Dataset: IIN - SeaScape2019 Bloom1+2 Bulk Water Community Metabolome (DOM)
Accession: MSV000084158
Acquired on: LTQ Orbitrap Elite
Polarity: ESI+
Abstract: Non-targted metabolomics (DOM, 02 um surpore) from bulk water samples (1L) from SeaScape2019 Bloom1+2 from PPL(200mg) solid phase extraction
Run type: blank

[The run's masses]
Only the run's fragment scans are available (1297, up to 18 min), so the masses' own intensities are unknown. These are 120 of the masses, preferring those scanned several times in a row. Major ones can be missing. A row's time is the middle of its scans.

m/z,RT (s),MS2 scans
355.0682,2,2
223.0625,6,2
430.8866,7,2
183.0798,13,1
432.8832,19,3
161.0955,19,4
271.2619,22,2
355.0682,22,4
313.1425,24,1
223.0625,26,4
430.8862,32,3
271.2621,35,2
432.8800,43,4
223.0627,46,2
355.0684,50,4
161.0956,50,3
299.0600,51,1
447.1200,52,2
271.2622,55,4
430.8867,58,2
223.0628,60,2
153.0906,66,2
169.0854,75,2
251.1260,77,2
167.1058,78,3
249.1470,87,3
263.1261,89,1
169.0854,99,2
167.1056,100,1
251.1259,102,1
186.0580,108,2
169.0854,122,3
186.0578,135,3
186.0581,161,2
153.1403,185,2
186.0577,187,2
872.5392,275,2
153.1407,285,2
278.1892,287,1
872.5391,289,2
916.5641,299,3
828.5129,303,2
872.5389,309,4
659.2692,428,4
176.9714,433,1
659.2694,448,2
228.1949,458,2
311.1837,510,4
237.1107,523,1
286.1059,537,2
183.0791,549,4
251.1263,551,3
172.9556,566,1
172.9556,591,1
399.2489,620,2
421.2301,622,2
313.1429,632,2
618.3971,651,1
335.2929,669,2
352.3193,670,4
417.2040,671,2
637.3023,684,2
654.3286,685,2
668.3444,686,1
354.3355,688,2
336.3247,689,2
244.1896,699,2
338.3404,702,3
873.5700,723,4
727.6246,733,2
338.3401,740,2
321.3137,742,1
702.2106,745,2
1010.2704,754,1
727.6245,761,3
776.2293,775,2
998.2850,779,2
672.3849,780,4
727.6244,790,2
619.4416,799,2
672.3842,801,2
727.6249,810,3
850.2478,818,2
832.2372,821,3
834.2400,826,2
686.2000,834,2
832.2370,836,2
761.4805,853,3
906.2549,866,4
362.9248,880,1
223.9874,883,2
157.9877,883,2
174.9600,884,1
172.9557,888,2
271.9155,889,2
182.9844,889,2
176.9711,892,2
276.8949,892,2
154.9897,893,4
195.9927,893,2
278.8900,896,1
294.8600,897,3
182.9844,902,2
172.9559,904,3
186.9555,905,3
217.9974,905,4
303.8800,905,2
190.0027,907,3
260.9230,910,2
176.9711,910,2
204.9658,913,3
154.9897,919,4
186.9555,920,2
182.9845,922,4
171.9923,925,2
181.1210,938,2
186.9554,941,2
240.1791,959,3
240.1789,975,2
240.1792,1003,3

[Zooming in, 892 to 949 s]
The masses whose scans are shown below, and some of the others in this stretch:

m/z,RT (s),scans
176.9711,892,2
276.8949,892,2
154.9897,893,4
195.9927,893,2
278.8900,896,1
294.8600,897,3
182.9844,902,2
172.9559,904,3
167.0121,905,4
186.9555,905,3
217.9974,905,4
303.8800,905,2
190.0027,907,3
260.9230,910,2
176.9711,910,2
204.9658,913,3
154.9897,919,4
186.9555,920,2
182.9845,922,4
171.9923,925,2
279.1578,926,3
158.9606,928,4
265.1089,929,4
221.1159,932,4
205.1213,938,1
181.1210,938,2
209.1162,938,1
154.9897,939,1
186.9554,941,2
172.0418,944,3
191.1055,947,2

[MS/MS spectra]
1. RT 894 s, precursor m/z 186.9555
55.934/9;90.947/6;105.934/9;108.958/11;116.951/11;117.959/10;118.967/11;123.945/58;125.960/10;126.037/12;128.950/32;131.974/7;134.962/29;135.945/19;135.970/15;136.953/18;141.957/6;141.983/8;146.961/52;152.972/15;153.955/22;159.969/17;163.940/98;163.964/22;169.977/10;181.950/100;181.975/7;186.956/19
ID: Reads as inorganic or metal-containing ion.

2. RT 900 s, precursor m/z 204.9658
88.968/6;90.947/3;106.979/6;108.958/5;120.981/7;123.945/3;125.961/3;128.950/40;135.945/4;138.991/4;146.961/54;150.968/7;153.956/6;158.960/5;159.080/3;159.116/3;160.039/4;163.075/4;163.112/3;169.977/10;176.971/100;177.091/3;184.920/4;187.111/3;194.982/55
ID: Reads as inorganic or metal-containing ion.

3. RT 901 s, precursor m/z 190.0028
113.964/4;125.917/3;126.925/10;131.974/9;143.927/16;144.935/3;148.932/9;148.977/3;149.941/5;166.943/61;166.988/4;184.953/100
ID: Reads as inorganic or metal-containing ion.

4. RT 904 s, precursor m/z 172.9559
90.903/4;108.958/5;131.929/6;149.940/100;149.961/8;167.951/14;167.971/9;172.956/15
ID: Reads as inorganic or metal-containing ion.

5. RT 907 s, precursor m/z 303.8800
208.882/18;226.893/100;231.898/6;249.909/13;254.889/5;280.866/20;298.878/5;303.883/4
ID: Reads as inorganic or metal-containing ion.

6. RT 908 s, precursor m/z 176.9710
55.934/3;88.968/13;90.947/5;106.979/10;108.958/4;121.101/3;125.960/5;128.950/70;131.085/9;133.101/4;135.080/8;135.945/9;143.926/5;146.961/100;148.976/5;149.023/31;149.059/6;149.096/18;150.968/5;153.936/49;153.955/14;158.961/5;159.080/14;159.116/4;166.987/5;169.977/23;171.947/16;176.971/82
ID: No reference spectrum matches. No formula scored well. Neutral losses: CH2O to 146.961.

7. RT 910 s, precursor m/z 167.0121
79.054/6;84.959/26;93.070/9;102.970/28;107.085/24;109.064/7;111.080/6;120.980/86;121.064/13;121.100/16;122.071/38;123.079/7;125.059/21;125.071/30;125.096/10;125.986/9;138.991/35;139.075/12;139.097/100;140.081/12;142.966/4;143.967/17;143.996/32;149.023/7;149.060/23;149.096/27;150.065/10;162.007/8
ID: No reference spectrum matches. No formula scored well.

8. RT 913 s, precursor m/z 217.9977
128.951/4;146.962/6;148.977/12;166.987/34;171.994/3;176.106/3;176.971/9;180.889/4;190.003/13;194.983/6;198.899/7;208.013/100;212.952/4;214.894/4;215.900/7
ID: Reads as inorganic or metal-containing ion.

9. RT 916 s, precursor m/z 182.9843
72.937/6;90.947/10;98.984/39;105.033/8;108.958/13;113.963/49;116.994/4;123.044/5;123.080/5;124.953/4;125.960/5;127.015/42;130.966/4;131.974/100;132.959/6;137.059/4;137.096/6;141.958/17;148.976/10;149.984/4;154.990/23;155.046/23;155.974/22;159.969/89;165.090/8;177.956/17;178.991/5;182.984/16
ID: Reads as inorganic or metal-containing ion.

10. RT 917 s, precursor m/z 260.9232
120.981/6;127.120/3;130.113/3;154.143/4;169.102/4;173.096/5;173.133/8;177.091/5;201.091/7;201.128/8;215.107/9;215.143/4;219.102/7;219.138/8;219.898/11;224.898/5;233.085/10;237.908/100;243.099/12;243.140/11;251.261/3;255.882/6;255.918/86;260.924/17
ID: Reads as inorganic or metal-containing ion.

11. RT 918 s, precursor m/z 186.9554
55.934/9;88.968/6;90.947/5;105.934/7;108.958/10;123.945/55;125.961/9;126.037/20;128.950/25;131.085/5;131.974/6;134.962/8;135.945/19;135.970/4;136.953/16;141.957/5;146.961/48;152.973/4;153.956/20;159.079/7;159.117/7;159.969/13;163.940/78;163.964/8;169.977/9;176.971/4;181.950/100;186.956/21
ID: Reads as inorganic or metal-containing ion.

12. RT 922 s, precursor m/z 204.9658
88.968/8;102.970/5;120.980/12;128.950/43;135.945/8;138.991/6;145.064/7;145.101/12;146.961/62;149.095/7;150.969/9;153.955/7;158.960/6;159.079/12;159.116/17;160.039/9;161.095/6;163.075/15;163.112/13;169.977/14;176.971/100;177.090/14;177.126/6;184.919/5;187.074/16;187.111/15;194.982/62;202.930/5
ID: Reads as inorganic or metal-containing ion.

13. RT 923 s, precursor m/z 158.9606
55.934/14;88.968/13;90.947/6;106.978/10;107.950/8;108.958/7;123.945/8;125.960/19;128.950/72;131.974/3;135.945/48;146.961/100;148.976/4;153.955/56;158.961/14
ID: Reads as inorganic or metal-containing ion.

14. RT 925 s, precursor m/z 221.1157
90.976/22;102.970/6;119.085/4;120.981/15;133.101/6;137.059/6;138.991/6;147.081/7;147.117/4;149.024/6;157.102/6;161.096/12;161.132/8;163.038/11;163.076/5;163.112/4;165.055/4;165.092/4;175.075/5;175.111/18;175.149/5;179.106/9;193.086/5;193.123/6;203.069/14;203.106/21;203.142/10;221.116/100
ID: The ion is C13H17O3+.
Fragment ions: 221.116: C13H17O3+ precursor; 203.106: C13H15O2+ (H2O lost); 193.086: C11H13O3+ (C2H4 lost); 179.106: C11H15O2+ (C2H2O lost); 175.111: C12H15O+ (CH2O2 lost); 175.075: C11H11O2+ (C2H6O lost); 165.055: C9H9O3+ (C4H8 lost); 163.112: C11H15O+ (C2H2O2 lost); 163.038: C9H7O3+ (C4H10 lost); 161.096: C11H13O+ (C2H4O2 lost); 157.102: C12H13+ (CH2O2 + H2O lost); 149.024: C8H5O3+ (C5H12 lost); 147.117: C11H15+ (C2H2O3 lost); 147.081: C10H11O+ (C3H6O2 lost); 137.059: C8H9O2+ (C5H8O lost); 133.101: C10H13+ (C3H4O3 lost); 119.085: C9H11+

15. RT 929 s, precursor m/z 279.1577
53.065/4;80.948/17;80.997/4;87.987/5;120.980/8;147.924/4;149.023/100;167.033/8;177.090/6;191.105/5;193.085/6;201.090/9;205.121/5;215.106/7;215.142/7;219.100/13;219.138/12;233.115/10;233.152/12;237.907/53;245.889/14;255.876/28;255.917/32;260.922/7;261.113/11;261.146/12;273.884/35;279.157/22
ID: Ion C16H23O4+, likely [M+H]+ of C16H22O4; structure open.

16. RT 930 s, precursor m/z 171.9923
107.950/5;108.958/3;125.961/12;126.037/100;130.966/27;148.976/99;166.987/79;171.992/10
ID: Reads as inorganic or metal-containing ion.

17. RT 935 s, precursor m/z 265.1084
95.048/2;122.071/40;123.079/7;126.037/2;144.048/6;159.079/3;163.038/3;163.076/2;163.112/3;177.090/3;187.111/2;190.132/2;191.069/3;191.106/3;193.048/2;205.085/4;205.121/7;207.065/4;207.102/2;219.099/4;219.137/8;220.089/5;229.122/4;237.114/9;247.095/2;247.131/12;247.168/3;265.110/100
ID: Ion formula probably C12H17N4OS+.
Fragment ions: 265.110: C12H17N4OS+ precursor; 220.089: C11H14N3S+ (CH3NO lost); 219.137: C12H17N3O+•; 205.121: C11H15N3O+•; 144.048: C6H10NOS+; 126.037: C6H8NS+; 123.079: C6H9N3+•; 122.071: C6H8N3+; 95.048: C6H7O+

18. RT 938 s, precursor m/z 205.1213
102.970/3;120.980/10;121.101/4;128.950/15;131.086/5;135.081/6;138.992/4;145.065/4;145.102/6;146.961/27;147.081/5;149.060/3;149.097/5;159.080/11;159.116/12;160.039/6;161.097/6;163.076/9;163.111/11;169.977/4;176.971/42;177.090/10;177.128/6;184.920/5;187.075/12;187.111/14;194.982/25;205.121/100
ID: The ion is C13H17O2+.

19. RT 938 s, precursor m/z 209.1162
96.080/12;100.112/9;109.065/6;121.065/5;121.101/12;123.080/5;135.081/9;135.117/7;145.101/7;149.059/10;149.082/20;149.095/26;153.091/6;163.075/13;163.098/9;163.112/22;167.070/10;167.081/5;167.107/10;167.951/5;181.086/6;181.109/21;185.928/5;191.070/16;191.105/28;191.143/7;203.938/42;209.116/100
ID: The ion is C12H17O3+.
Fragment ions: 209.116: C12H17O3+ precursor; 191.105: C12H15O2+ (H2O lost); 181.086: C10H13O3+ (C2H4 lost); 167.107: C10H15O2+ (C2H2O lost); 167.070: C9H11O3+ (C3H6 lost); 163.112: C11H15O+ (CH2O2 lost); 163.075: C10H11O2+ (C2H6O lost); 153.091: C9H13O2+ (C3H4O lost); 149.095: C10H13O+ (C2H4O2 lost); 149.059: C9H9O2+ (C3H8O lost); 145.101: C11H13+ (CH2O2 + H2O lost); 135.117: C10H15+ (C2H2O3 lost); 135.081: C9H11O+ (C3H6O2 lost); 123.080: C8H11O+ (C4H6O2 lost); 121.101: C9H13+ (C3H4O3 lost); 121.065: C8H9O+ (C4H8O2 lost); 109.065: C7H9O+

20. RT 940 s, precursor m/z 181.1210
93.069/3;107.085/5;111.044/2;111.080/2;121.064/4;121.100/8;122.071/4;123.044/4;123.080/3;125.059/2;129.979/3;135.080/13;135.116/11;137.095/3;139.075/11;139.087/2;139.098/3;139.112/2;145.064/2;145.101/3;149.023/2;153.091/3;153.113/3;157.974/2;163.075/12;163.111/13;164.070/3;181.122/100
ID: Ion C11H17O2+, likely [M+H]+ of C11H16O2; structure open.
Fragment ions: 181.122: C11H17O2+ precursor; 163.111: C11H15O+ (H2O lost); 153.091: C9H13O2+ (C2H4 lost); 145.101: C11H13+ (2 H2O lost); 139.112: C9H15O+ (C2H2O lost); 139.075: C8H11O2+ (C3H6 lost); 137.095: C9H13O+ (C2H4O lost); 135.116: C10H15+ (CH2O2 lost); 135.080: C9H11O+ (C2H6O lost); 125.059: C7H9O2+ (C4H8 lost); 123.080: C8H11O+ (C3H6O lost); 123.044: C7H7O2+ (C4H10 lost); 121.100: C9H13+ (C2H4O2 lost); 121.064: C8H9O+ (C3H8O lost); 111.080: C7H11O+ (C4H6O lost); 111.044: C6H7O2+ (C5H10 lost); 107.085: C8H11+ (C3H6O2 lost); 93.069: C7H9+ (C4H8O2 lost)
Candidates for C11H16O2 [M+H]+, with the chance of each: Dihydroactinidiolide, CC1(C)CCCC2(C)OC(=O)C=C12: 27%; something else: 73%

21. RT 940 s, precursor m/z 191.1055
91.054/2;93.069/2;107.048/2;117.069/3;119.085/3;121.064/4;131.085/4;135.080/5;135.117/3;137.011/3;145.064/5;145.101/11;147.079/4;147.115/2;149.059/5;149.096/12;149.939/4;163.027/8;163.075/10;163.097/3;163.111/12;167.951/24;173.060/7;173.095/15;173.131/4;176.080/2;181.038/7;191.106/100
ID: The ion is C12H15O2+.
Fragment ions: 191.106: C12H15O2+ precursor; 173.095: C12H13O+ (H2O lost); 163.111: C11H15O+ (CO lost); 163.075: C10H11O2+ (C2H4 lost); 149.096: C10H13O+ (C2H2O lost); 149.059: C9H9O2+ (C3H6 lost); 147.079: C10H11O+ (C2H4O lost); 145.101: C11H13+ (CH2O2 lost); 145.064: C10H9O+ (C2H6O lost); 135.117: C10H15+ (C2O2 lost); 135.080: C9H11O+ (C3H4O lost); 131.085: C10H11+ (C2H4O2 lost); 121.064: C8H9O+ (C4H6O lost); 119.085: C9H11+ (C3H4O2 lost); 117.069: C9H9+ (C3H6O2 lost); 107.048: C7H7O+ (C5H8O lost); 93.069: C7H9+ (C5H6O2 lost); 91.054: C7H7+

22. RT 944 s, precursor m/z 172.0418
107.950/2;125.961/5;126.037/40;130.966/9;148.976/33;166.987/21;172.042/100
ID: Ion C7H10NO2S+, likely [M+H]+ of C7H9NO2S; structure open.

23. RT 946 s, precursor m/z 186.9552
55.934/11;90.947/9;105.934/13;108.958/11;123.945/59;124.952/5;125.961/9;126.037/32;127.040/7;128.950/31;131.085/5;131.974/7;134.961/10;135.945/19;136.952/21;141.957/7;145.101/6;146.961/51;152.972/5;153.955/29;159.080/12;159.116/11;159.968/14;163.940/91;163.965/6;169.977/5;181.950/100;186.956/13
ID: Reads as inorganic or metal-containing ion.

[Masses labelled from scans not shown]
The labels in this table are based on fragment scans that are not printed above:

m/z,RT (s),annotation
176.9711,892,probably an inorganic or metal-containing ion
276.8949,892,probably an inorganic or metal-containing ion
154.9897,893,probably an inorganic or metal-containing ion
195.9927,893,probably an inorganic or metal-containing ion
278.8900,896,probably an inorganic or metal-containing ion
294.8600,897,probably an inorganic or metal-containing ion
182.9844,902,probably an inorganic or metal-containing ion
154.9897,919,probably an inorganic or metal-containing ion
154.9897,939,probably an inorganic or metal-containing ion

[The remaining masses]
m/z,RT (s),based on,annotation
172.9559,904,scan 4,probably an inorganic or metal-containing ion
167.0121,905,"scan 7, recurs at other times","unlabelled (perhaps background, or a peak's tail)"
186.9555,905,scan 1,probably an inorganic or metal-containing ion
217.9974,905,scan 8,probably an inorganic or metal-containing ion
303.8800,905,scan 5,probably an inorganic or metal-containing ion
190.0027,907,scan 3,probably an inorganic or metal-containing ion
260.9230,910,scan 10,probably an inorganic or metal-containing ion
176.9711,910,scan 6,unlabelled
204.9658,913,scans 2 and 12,probably an inorganic or metal-containing ion
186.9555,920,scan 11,probably an inorganic or metal-containing ion
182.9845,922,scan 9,probably an inorganic or metal-containing ion
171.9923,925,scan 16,probably an inorganic or metal-containing ion
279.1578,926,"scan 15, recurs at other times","probably C16H22O4 [M+H]+ (perhaps background, or a peak's tail)"
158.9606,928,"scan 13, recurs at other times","probably an inorganic or metal-containing ion (perhaps background, or a peak's tail)"
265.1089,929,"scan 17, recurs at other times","tentatively C12H17N4OS+ (perhaps background, or a peak's tail)"
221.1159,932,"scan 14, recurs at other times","C13H17O3+ (perhaps background, or a peak's tail)"
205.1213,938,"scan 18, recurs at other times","probably C13H17O2+ (perhaps background, or a peak's tail)"
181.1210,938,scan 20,probably C11H16O2 [M+H]+
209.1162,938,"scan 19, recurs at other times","C12H17O3+ (perhaps background, or a peak's tail)"
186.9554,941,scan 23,probably an inorganic or metal-containing ion
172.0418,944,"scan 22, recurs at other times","probably C7H9NO2S [M+H]+ (perhaps background, or a peak's tail)"
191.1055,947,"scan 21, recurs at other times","C12H15O2+ (perhaps background, or a peak's tail)"